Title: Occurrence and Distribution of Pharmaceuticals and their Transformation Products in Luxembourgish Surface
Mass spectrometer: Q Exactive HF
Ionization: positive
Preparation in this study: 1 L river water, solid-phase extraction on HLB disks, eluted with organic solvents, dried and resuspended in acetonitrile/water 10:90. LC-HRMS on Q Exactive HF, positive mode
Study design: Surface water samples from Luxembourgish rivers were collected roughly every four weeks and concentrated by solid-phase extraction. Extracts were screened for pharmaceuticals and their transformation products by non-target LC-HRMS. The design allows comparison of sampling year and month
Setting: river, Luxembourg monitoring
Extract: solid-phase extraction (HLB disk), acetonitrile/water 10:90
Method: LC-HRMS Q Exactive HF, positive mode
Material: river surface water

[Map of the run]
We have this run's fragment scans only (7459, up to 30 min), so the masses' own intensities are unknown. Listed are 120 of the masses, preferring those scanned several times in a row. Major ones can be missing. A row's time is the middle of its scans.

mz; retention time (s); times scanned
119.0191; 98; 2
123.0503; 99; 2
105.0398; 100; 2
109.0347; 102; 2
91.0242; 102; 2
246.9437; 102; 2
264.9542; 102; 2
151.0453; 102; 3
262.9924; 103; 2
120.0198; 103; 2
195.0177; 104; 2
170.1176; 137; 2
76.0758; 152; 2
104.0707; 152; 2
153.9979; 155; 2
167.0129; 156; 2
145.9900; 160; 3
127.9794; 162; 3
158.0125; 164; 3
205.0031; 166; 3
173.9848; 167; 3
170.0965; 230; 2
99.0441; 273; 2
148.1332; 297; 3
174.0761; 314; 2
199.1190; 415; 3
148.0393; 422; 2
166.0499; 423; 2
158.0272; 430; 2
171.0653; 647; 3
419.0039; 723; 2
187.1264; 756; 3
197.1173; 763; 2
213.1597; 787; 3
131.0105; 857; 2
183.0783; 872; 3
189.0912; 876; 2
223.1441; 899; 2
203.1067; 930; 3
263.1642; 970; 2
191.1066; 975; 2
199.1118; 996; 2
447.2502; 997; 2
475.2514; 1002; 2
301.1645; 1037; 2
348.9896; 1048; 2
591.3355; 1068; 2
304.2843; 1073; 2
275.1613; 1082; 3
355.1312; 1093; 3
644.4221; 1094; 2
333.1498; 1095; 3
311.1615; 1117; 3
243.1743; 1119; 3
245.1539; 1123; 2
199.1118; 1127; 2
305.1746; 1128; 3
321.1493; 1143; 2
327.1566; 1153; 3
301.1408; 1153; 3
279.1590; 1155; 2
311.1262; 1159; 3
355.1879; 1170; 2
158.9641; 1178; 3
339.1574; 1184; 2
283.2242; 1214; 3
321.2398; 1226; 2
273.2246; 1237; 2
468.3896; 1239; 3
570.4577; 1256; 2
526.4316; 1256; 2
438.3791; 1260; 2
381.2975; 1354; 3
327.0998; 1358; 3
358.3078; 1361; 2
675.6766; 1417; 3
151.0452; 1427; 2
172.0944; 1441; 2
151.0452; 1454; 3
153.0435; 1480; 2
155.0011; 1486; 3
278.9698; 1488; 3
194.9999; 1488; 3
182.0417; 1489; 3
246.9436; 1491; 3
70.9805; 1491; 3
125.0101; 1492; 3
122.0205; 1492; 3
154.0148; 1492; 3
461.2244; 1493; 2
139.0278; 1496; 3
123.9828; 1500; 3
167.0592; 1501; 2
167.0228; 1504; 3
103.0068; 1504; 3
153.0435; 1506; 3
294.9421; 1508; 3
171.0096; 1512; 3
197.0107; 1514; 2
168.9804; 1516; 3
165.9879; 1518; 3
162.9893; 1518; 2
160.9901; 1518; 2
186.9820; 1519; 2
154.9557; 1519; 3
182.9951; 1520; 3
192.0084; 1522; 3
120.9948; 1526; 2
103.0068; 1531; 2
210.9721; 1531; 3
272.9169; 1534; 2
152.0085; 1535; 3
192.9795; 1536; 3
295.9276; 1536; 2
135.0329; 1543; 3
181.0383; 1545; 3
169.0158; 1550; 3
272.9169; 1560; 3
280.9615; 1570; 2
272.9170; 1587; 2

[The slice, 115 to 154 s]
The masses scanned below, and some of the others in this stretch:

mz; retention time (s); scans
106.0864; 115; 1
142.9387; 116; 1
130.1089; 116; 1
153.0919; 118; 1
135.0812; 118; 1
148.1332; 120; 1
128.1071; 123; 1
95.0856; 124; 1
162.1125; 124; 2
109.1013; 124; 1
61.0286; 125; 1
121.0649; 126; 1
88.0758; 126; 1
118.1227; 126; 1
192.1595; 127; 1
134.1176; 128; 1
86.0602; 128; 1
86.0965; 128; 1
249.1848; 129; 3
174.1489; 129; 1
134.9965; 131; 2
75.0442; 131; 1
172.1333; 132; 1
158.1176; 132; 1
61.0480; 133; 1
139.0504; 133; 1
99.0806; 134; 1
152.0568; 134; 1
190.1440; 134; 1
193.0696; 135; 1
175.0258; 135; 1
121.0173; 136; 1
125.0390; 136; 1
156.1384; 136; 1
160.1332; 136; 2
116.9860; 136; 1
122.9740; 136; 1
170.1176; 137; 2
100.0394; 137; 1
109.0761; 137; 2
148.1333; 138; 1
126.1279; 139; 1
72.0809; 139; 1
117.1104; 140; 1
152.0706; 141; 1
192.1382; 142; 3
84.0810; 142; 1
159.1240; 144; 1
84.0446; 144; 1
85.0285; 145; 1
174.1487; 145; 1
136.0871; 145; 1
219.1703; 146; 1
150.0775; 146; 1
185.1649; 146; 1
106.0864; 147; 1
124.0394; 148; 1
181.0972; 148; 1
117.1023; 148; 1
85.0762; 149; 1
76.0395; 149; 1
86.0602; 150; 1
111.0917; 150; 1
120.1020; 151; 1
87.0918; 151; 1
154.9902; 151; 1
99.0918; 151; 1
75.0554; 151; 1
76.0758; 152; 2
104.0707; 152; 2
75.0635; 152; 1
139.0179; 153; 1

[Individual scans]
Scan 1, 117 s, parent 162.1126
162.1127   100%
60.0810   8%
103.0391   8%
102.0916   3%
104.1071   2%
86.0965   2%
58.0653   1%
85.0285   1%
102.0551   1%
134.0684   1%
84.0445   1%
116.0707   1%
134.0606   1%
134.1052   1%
Tentative: Carnitine (C7H15NO3, [M+H]+), C[N+](C)(C)CC(O)CC(=O)[O-], or a close isomer. Class: Organic nitrogen compounds > Organonitrogen compounds.
Peaks:
  58.0653 C3H8N+
  60.0810 C3H10N+
  85.0285 C4H5O2+
  102.0916 C5H12NO+ loss of C2H4O2
  103.0391 C4H7O3+ loss of C3H9N
  162.1127 precursor

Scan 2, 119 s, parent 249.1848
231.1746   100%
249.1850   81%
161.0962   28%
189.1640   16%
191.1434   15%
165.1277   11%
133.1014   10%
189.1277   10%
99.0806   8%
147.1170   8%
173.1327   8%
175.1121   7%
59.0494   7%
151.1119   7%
C16H25O2+; most likely C16H24O2 as [M+H]+. No structure assigned.
Peaks:
  59.0494 C3H7O+
  99.0806 C6H11O+
  133.1014 C10H13+
  147.1170 C11H15+
  151.1119 C10H15O+ loss of C6H10O
  161.0962 C11H13O+ loss of C5H12O
  165.1277 C11H17O+ loss of C5H8O
  173.1327 C13H17+ loss of C3H8O2
  175.1121 C12H15O+ loss of C4H10O
  189.1277 C13H17O+ loss of C3H8O
  189.1640 C14H21+ loss of C2H4O2
  191.1434 C13H19O+ loss of C3H6O
  231.1746 C16H23O+ loss of H2O
  249.1850 precursor

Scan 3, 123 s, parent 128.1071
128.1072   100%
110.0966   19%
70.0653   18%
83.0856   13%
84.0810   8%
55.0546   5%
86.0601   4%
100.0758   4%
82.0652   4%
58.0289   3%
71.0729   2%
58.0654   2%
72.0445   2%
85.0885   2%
Composition C7H14NO+; not identified further.
Peaks:
  55.0546 C4H7+ loss of C3H7NO
  58.0289 C2H4NO+ loss of C5H10
  58.0654 C3H8N+ loss of C4H6O
  70.0653 C4H8N+ loss of C3H6O
  72.0445 C3H6NO+ loss of C4H8
  82.0652 C5H8N+ loss of C2H6O
  83.0856 C6H11+ loss of CH3NO
  84.0810 C5H10N+ loss of C2H4O
  86.0601 C4H8NO+ loss of C3H6
  100.0758 C5H10NO+ loss of C2H4
  110.0966 C7H12N+ loss of H2O
  128.1072 precursor

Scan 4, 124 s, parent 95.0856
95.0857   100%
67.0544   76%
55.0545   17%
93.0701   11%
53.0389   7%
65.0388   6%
Composition C7H11+; not identified further.
Peaks:
  53.0389 C4H5+ loss of C3H6
  55.0545 C4H7+ loss of C3H4
  65.0388 C5H5+ loss of C2H6
  67.0544 C5H7+ loss of C2H4
  95.0857 precursor

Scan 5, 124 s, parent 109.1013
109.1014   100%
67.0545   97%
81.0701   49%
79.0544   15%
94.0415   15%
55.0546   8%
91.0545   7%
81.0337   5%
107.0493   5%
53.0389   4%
Composition C8H13+; not identified further.
Peaks:
  53.0389 C4H5+ loss of C4H8
  55.0546 C4H7+ loss of C4H6
  67.0545 C5H7+ loss of C3H6
  79.0544 C6H7+ loss of C2H6
  81.0701 C6H9+ loss of C2H4
  109.1014 precursor

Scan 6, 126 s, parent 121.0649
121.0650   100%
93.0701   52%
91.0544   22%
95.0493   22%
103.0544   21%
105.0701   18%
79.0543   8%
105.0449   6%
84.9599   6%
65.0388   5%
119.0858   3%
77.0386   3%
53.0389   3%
Composition C8H9O+; not identified further. Likely class: Benzene and substituted derivatives.
Peaks:
  53.0389 C4H5+ loss of C4H4O
  65.0388 C5H5+ loss of C3H4O
  77.0386 C6H5+ loss of C2H4O
  79.0543 C6H7+ loss of C2H2O
  91.0544 C7H7+ loss of CH2O
  93.0701 C7H9+ loss of CO
  95.0493 C6H7O+ loss of C2H2
  103.0544 C8H7+ loss of H2O
  121.0650 precursor

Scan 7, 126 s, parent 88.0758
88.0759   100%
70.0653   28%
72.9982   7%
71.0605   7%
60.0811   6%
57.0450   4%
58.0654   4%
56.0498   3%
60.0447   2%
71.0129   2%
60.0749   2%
C4H10NO+; most likely C4H9NO as [M+H]+. No structure assigned.
Peaks:
  56.0498 C3H6N+ loss of CH4O
  58.0654 C3H8N+ loss of CH2O
  60.0447 C2H6NO+ loss of C2H4
  60.0811 C3H10N+ loss of CO
  70.0653 C4H8N+ loss of H2O
  88.0759 precursor
Possible structures for C4H9NO [M+H]+ (probability):
  2-(1-Aziridinyl)ethanol, OCCN1CC1 16%
  butanal oxime, CCCC=NO 3%
  N-propylformamide, CCCNC=O 3%
  not listed 78%

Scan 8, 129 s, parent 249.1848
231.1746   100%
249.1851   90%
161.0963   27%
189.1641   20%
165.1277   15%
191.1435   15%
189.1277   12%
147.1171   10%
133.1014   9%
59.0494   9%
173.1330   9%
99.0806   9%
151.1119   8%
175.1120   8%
C16H25O2+; most likely C16H24O2 as [M+H]+. No structure assigned.
Peaks:
  59.0494 C3H7O+
  99.0806 C6H11O+
  133.1014 C10H13+
  147.1171 C11H15+
  151.1119 C10H15O+ loss of C6H10O
  161.0963 C11H13O+ loss of C5H12O
  165.1277 C11H17O+ loss of C5H8O
  173.1330 C13H17+ loss of C3H8O2
  175.1120 C12H15O+ loss of C4H10O
  189.1277 C13H17O+ loss of C3H8O
  189.1641 C14H21+ loss of C2H4O2
  191.1435 C13H19O+ loss of C3H6O
  231.1746 C16H23O+ loss of H2O
  249.1851 precursor

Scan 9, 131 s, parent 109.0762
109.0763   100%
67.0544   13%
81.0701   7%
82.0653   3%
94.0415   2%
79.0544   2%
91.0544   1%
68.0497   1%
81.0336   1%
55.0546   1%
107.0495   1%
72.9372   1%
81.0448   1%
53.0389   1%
Composition C6H9N2+; not identified further. Likely class: Diazines.
Peaks:
  53.0389 C4H5+ loss of C2H4N2
  55.0546 C4H7+ loss of C2H2N2
  67.0544 C5H7+ loss of CH2N2
  68.0497 C4H6N+ loss of C2H3N
  81.0448 C4H5N2+ loss of C2H4
  82.0653 C5H8N+ loss of HCN
  109.0763 precursor

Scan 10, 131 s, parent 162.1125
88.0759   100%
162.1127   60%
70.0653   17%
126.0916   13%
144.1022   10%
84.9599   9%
Composition C7H16NO3+; not identified further. Likely class: Carboxylic acids and derivatives.
Peaks:
  70.0653 C4H8N+ loss of C3H8O3
  88.0759 C4H10NO+ loss of C3H6O2
  126.0916 C7H12NO+ loss of 2 H2O
  144.1022 C7H14NO2+ loss of H2O
  162.1127 precursor

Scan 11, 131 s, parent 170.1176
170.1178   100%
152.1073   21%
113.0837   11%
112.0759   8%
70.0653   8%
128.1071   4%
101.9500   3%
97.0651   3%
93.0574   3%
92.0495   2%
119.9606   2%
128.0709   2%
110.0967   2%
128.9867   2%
C9H16NO2+; most likely C9H15NO2 as [M+H]+. No structure assigned.
Peaks:
  70.0653 C4H8N+
  92.0495 C6H6N+
  93.0574 C6H7N+•
  97.0651 C6H9O+ loss of C3H7NO
  110.0967 C7H12N+ loss of C2H4O2
  112.0759 C6H10NO+ loss of C3H6O
  128.0709 C6H10NO2+ loss of C3H6
  128.1071 C7H14NO+ loss of C2H2O
  152.1073 C9H14NO+ loss of H2O
  170.1178 precursor

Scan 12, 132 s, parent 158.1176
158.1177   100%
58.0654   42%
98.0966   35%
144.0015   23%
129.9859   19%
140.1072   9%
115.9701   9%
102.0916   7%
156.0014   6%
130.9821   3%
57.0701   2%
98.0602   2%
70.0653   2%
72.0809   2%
Composition C8H16NO2+; not identified further.
Peaks:
  57.0701 C4H9+
  58.0654 C3H8N+
  70.0653 C4H8N+ loss of C4H8O2
  72.0809 C4H10N+ loss of C4H6O2
  98.0602 C5H8NO+ loss of C3H8O
  98.0966 C6H12N+ loss of C2H4O2
  102.0916 C5H12NO+ loss of C3H4O
  140.1072 C8H14NO+ loss of H2O
  158.1177 precursor

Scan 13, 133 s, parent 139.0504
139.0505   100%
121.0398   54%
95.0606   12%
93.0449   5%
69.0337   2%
C6H6N2O2, seen as [M+H]+. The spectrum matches Urocanic acid, OC(=O)C=Cc1cnc[nH]1 (MSI level 2). (Organoheterocyclic compounds > Azoles).
Peaks:
  93.0449 C5H5N2+ loss of CH2O2
  95.0606 C5H7N2+ loss of CO2
  121.0398 C6H5N2O+ loss of H2O
  139.0505 precursor

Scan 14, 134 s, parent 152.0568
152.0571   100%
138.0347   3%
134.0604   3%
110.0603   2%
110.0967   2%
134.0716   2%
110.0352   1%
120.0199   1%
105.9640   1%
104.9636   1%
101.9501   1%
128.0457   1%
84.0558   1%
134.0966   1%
Ion formula probably C5H6N5O+.

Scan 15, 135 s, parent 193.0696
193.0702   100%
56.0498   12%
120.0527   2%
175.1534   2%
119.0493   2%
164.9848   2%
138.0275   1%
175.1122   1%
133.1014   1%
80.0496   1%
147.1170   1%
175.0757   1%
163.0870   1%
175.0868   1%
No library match. No confident formula. Fragments with one fitting formula: 133.1014 C10H13+, 56.0498 C3H6N+.

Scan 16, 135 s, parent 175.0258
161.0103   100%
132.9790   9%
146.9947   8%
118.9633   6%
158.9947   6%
Likely calcium adduct ion: CaC3H12O4Na+.

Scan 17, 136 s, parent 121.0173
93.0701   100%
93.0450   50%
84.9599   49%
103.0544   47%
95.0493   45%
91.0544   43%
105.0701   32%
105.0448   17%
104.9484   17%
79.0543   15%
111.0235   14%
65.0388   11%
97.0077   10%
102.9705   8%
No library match. No confident formula.

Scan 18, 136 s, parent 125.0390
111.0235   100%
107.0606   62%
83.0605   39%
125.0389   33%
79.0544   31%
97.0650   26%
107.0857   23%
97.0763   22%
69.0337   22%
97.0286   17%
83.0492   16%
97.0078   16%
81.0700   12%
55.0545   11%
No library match. No confident formula. Mass differences fit C2H4 to 97.0078.

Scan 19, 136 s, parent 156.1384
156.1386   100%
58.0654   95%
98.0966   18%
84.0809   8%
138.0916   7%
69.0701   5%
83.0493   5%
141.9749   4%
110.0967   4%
Composition C9H18NO+; not identified further.
Peaks:
  58.0654 C3H8N+ loss of C6H10O
  69.0701 C5H9+ loss of C4H9NO
  83.0493 C5H7O+ loss of C4H11N
  84.0809 C5H10N+ loss of C4H8O
  98.0966 C6H12N+ loss of C3H6O
  110.0967 C7H12N+ loss of C2H6O
  156.1386 precursor

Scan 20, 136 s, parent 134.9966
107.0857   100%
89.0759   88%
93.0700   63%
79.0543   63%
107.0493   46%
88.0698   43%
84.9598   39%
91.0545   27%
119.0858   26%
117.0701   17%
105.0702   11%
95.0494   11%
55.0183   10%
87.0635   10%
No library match. No confident formula. Fragments with one fitting formula: 55.0183 C3H3O+.

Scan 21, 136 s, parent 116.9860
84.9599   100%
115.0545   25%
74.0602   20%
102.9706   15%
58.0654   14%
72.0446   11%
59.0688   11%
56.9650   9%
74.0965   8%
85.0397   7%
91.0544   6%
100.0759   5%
Likely calcium adduct ion: CaC2H5O3+.

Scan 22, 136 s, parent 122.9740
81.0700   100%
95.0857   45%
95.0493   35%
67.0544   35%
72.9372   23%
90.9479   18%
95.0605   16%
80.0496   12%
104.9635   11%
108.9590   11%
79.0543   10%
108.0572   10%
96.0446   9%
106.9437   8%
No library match. No confident formula. Mass differences fit H2O to 104.9635, CH4O to 90.9479.

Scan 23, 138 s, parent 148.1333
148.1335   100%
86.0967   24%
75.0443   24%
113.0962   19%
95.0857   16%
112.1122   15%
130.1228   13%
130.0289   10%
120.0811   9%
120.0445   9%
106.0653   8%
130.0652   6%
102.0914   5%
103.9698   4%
Composition C7H18NO2+; not identified further.
Peaks:
  75.0443 C3H7O2+ loss of C4H11N
  86.0967 C5H12N+ loss of C2H6O2
  95.0857 C7H11+ loss of 2 H2O + NH3
  102.0914 C5H12NO+ loss of C2H6O
  112.1122 C7H14N+ loss of 2 H2O
  113.0962 C7H13O+ loss of H2O + NH3
  130.1228 C7H16NO+ loss of H2O
  148.1335 precursor

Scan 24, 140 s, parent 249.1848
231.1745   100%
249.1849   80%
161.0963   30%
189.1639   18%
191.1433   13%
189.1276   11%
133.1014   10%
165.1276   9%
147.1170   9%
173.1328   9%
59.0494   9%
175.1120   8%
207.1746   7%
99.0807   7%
C16H25O2+; most likely C16H24O2 as [M+H]+. No structure assigned.
Peaks:
  59.0494 C3H7O+
  99.0807 C6H11O+
  133.1014 C10H13+
  147.1170 C11H15+
  161.0963 C11H13O+ loss of C5H12O
  165.1276 C11H17O+ loss of C5H8O
  173.1328 C13H17+ loss of C3H8O2
  175.1120 C12H15O+ loss of C4H10O
  189.1276 C13H17O+ loss of C3H8O
  189.1639 C14H21+ loss of C2H4O2
  191.1433 C13H19O+ loss of C3H6O
  207.1746 C14H23O+ loss of C2H2O
  231.1745 C16H23O+ loss of H2O
  249.1849 precursor

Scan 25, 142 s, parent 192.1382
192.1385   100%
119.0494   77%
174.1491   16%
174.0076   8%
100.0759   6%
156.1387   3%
Composition C12H18NO+; not identified further. Likely class: Benzene and substituted derivatives.
Peaks:
  100.0759 C5H10NO+ loss of C7H8
  119.0494 C8H7O+ loss of C4H11N
  192.1385 precursor

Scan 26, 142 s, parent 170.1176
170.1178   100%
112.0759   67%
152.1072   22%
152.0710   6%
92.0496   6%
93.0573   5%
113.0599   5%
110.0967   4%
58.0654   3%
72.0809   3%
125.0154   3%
C9H16NO2+; most likely C9H15NO2 as [M+H]+. No structure assigned.
Peaks:
  58.0654 C3H8N+
  72.0809 C4H10N+ loss of C5H6O2
  92.0496 C6H6N+
  110.0967 C7H12N+ loss of C2H4O2
  112.0759 C6H10NO+ loss of C3H6O
  113.0599 C6H9O2+ loss of C3H7N
  152.1072 C9H14NO+ loss of H2O
  170.1178 precursor

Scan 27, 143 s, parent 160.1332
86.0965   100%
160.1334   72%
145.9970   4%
Composition C8H18NO2+; not identified further.
Peaks:
  86.0965 C5H12N+ loss of C3H6O2
  160.1334 precursor

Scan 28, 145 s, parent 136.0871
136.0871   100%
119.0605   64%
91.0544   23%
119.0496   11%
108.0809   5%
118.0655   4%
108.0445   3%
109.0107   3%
Composition C7H10N3+; not identified further.
Peaks:
  119.0605 C7H7N2+ loss of NH3
  136.0871 precursor

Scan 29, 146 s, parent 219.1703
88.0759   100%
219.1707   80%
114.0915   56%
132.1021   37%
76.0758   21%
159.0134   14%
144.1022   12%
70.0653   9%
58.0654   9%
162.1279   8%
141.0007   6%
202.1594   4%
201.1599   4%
C10H23N2O3+; most likely C10H22N2O3 as [M+H]+. No structure assigned. Likely class: Carboxylic acids and derivatives.
Peaks:
  58.0654 C3H8N+
  70.0653 C4H8N+
  76.0758 C3H10NO+
  88.0759 C4H10NO+
  114.0915 C6H12NO+
  132.1021 C6H14NO2+ loss of C4H9NO
  144.1022 C7H14NO2+ loss of C3H9NO
  201.1599 C10H21N2O2+ loss of H2O
  219.1707 precursor

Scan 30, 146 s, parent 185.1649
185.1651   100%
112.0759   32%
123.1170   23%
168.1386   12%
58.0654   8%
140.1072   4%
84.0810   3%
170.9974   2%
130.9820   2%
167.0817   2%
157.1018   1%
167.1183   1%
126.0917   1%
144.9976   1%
Composition C10H21N2O+; not identified further.
Peaks:
  58.0654 C3H8N+
  84.0810 C5H10N+
  112.0759 C6H10NO+ loss of C4H11N
  123.1170 C9H15+ loss of CH6N2O
  126.0917 C7H12NO+ loss of C3H9N
  140.1072 C8H14NO+ loss of C2H7N
  168.1386 C10H18NO+ loss of NH3
  185.1651 precursor

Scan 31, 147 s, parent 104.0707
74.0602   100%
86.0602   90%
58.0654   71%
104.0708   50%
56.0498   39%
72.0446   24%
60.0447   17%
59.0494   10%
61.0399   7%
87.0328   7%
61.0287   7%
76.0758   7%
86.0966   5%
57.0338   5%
C4H10NO2+; most likely C4H9NO2 as [M+H]+. No structure assigned.
Peaks:
  56.0498 C3H6N+ loss of CH4O2
  57.0338 C3H5O+ loss of CH5NO
  58.0654 C3H8N+ loss of CH2O2
  59.0494 C3H7O+ loss of CH3NO
  60.0447 C2H6NO+ loss of C2H4O
  61.0287 C2H5O2+ loss of C2H5N
  72.0446 C3H6NO+ loss of CH4O
  74.0602 C3H8NO+ loss of CH2O
  76.0758 C3H10NO+ loss of CO
  86.0602 C4H8NO+ loss of H2O
  104.0708 precursor
Possible structures for C4H9NO2 [M+H]+ (probability):
  [3-(hydroxymethyl)aziridin-2-yl]methanol, OCC1NC1CO 7%
  2-(2-hydroxyethylamino)acetaldehyde, O=CCNCCO 5%
  not listed 88%

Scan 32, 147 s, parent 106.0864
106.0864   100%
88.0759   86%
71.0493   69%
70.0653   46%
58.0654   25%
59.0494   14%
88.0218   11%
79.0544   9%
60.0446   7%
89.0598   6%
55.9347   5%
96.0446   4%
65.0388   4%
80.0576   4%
C4H12NO2+; most likely C4H11NO2 as [M+H]+. No structure assigned. Likely class: Organooxygen compounds.
Peaks:
  58.0654 C3H8N+ loss of CH4O2
  59.0494 C3H7O+ loss of CH5NO
  60.0446 C2H6NO+ loss of C2H6O
  70.0653 C4H8N+ loss of 2 H2O
  71.0493 C4H7O+ loss of H2O + NH3
  88.0759 C4H10NO+ loss of H2O
  89.0598 C4H9O2+ loss of NH3
  106.0864 precursor
Possible structures for C4H11NO2 [M+H]+ (probability):
  2-Amino-2-methyl-1,3-propanediol, CC(N)(CO)CO 45%
  Threoninol, CC(O)C(N)CO 3%
  not listed 52%

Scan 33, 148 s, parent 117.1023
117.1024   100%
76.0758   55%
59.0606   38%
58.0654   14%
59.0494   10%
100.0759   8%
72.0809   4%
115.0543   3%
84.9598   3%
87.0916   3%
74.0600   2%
Composition C5H13N2O+; not identified further.
Peaks:
  58.0654 C3H8N+ loss of C2H5NO
  59.0494 C3H7O+ loss of C2H6N2
  59.0606 C2H7N2+ loss of C3H6O
  72.0809 C4H10N+ loss of CH3NO
  74.0600 C3H8NO+ loss of C2H5N
  76.0758 C3H10NO+ loss of C2H3N
  87.0916 C4H11N2+ loss of CH2O
  100.0759 C5H10NO+ loss of NH3
  117.1024 precursor

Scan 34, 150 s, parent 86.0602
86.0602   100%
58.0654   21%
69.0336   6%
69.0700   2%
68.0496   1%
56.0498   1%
Comes out with scan 31, and the two masses fit one molecule, C4H9NO2, as [M+H]+ there and [M+H-H2O]+ here. That would make the ion C4H8NO+.
Peaks:
  56.0498 C3H6N+ loss of CH2O
  58.0654 C3H8N+ loss of CO
  68.0496 C4H6N+ loss of H2O
  69.0336 C4H5O+ loss of NH3
  86.0602 precursor

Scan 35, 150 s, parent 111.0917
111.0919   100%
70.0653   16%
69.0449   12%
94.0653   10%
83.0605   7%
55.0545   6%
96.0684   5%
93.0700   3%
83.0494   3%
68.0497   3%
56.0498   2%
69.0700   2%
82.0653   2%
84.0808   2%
Composition C6H11N2+; not identified further.
Peaks:
  55.0545 C4H7+ loss of C2H4N2
  56.0498 C3H6N+ loss of C3H5N
  68.0497 C4H6N+ loss of C2H5N
  69.0449 C3H5N2+ loss of C3H6
  69.0700 C5H9+ loss of CH2N2
  70.0653 C4H8N+ loss of C2H3N
  82.0653 C5H8N+ loss of CH3N
  83.0605 C4H7N2+ loss of C2H4
  84.0808 C5H10N+ loss of HCN
  94.0653 C6H8N+ loss of NH3
  111.0919 precursor

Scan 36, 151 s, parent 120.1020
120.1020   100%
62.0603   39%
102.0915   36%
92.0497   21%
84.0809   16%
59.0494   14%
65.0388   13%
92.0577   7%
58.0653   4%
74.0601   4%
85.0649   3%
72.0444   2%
C5H14NO2+; most likely C5H13NO2 as [M+H]+. No structure assigned. Likely class: Organonitrogen compounds.
Peaks:
  58.0653 C3H8N+ loss of C2H6O2
  59.0494 C3H7O+ loss of C2H7NO
  62.0603 C2H8NO+ loss of C3H6O
  72.0444 C3H6NO+
  74.0601 C3H8NO+ loss of C2H6O
  84.0809 C5H10N+ loss of 2 H2O
  85.0649 C5H9O+ loss of H2O + NH3
  102.0915 C5H12NO+ loss of H2O
  120.1020 precursor
Possible structures for C5H13NO2 [M+H]+ (probability):
  2-(2-hydroxyethylamino)propan-1-ol, CC(CO)NCCO 41%
  1-(2-hydroxyethylamino)propan-1-ol, CCC(O)NCCO 3%
  not listed 56%

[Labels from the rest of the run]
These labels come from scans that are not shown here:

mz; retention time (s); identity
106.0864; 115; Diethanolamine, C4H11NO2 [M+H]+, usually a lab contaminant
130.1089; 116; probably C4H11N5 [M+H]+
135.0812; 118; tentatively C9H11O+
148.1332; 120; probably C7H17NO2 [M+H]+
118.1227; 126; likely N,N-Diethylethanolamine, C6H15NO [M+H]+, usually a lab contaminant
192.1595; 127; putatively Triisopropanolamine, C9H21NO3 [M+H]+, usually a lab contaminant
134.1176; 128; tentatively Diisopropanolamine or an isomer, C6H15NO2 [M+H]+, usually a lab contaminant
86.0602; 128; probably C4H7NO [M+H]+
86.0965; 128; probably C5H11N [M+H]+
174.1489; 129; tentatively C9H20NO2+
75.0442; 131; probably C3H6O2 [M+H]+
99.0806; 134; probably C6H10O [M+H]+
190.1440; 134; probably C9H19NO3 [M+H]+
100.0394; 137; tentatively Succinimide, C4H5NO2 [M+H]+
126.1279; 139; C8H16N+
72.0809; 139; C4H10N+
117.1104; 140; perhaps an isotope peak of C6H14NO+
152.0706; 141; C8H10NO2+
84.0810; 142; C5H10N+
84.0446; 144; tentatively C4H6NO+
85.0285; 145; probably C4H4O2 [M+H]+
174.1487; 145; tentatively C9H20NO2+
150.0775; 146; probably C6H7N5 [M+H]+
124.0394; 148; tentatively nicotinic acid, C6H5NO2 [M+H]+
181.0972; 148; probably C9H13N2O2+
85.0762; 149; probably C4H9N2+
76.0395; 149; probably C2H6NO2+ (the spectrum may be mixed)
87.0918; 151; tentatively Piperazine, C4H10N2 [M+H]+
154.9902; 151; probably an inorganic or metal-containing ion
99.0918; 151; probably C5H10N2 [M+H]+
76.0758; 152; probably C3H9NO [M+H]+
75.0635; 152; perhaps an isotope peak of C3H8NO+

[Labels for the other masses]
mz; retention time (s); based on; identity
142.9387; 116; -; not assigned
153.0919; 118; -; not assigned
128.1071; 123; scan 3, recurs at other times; C7H14NO+ (perhaps background, or a peak's tail)
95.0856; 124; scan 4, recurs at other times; C7H11+ (perhaps background, or a peak's tail)
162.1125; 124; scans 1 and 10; tentatively Carnitine or an isomer, C7H15NO3 [M+H]+
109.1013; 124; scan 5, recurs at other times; C8H13+ (perhaps background, or a peak's tail)
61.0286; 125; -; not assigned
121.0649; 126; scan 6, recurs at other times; C8H9O+ (perhaps background, or a peak's tail)
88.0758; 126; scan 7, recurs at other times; probably C4H9NO [M+H]+ (perhaps background, or a peak's tail)
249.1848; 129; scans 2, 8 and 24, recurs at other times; probably C16H24O2 [M+H]+ (perhaps background, or a peak's tail)
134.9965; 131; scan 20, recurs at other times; not assigned (perhaps background, or a peak's tail)
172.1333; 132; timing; probably [M+H-H2O]+ of the molecule that gives 190.1440 (C9H19NO3)
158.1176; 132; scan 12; C8H16NO2+
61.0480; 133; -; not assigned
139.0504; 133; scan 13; putatively Urocanic acid, C6H6N2O2 [M+H]+
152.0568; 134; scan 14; tentatively C5H6N5O+
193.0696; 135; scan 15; not assigned
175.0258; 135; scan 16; probably a calcium adduct ion
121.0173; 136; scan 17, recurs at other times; not assigned (perhaps background, or a peak's tail)
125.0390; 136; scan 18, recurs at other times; not assigned (perhaps background, or a peak's tail)
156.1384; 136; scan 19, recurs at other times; C9H18NO+ (perhaps background, or a peak's tail)
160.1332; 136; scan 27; C8H18NO2+
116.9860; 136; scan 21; probably a calcium adduct ion
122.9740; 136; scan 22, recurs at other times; not assigned (perhaps background, or a peak's tail)
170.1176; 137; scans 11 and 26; probably C9H15NO2 [M+H]+
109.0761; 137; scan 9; C6H9N2+
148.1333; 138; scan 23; C7H18NO2+
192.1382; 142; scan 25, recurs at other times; C12H18NO+ (perhaps background, or a peak's tail)
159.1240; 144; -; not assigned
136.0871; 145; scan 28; C7H10N3+
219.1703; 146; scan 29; probably C10H22N2O3 [M+H]+
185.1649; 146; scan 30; C10H21N2O+
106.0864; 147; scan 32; probably C4H11NO2 [M+H]+
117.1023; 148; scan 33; C5H13N2O+
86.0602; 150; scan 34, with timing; probably [M+H-H2O]+ of the molecule that gives 104.0707 (C4H9NO2)
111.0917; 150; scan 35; C6H11N2+
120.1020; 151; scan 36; probably C5H13NO2 [M+H]+
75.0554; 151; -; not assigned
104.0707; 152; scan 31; probably C4H9NO2 [M+H]+
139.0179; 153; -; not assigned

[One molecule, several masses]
- At 134 s, 2 masses probably come from one molecule, C9H19NO3: 190.1440 [M+H]+ and 172.1333 [M+H-H2O]+.
- At 152 s, 2 masses probably come from one molecule, C4H9NO2: 104.0707 [M+H]+ and 86.0602 [M+H-H2O]+.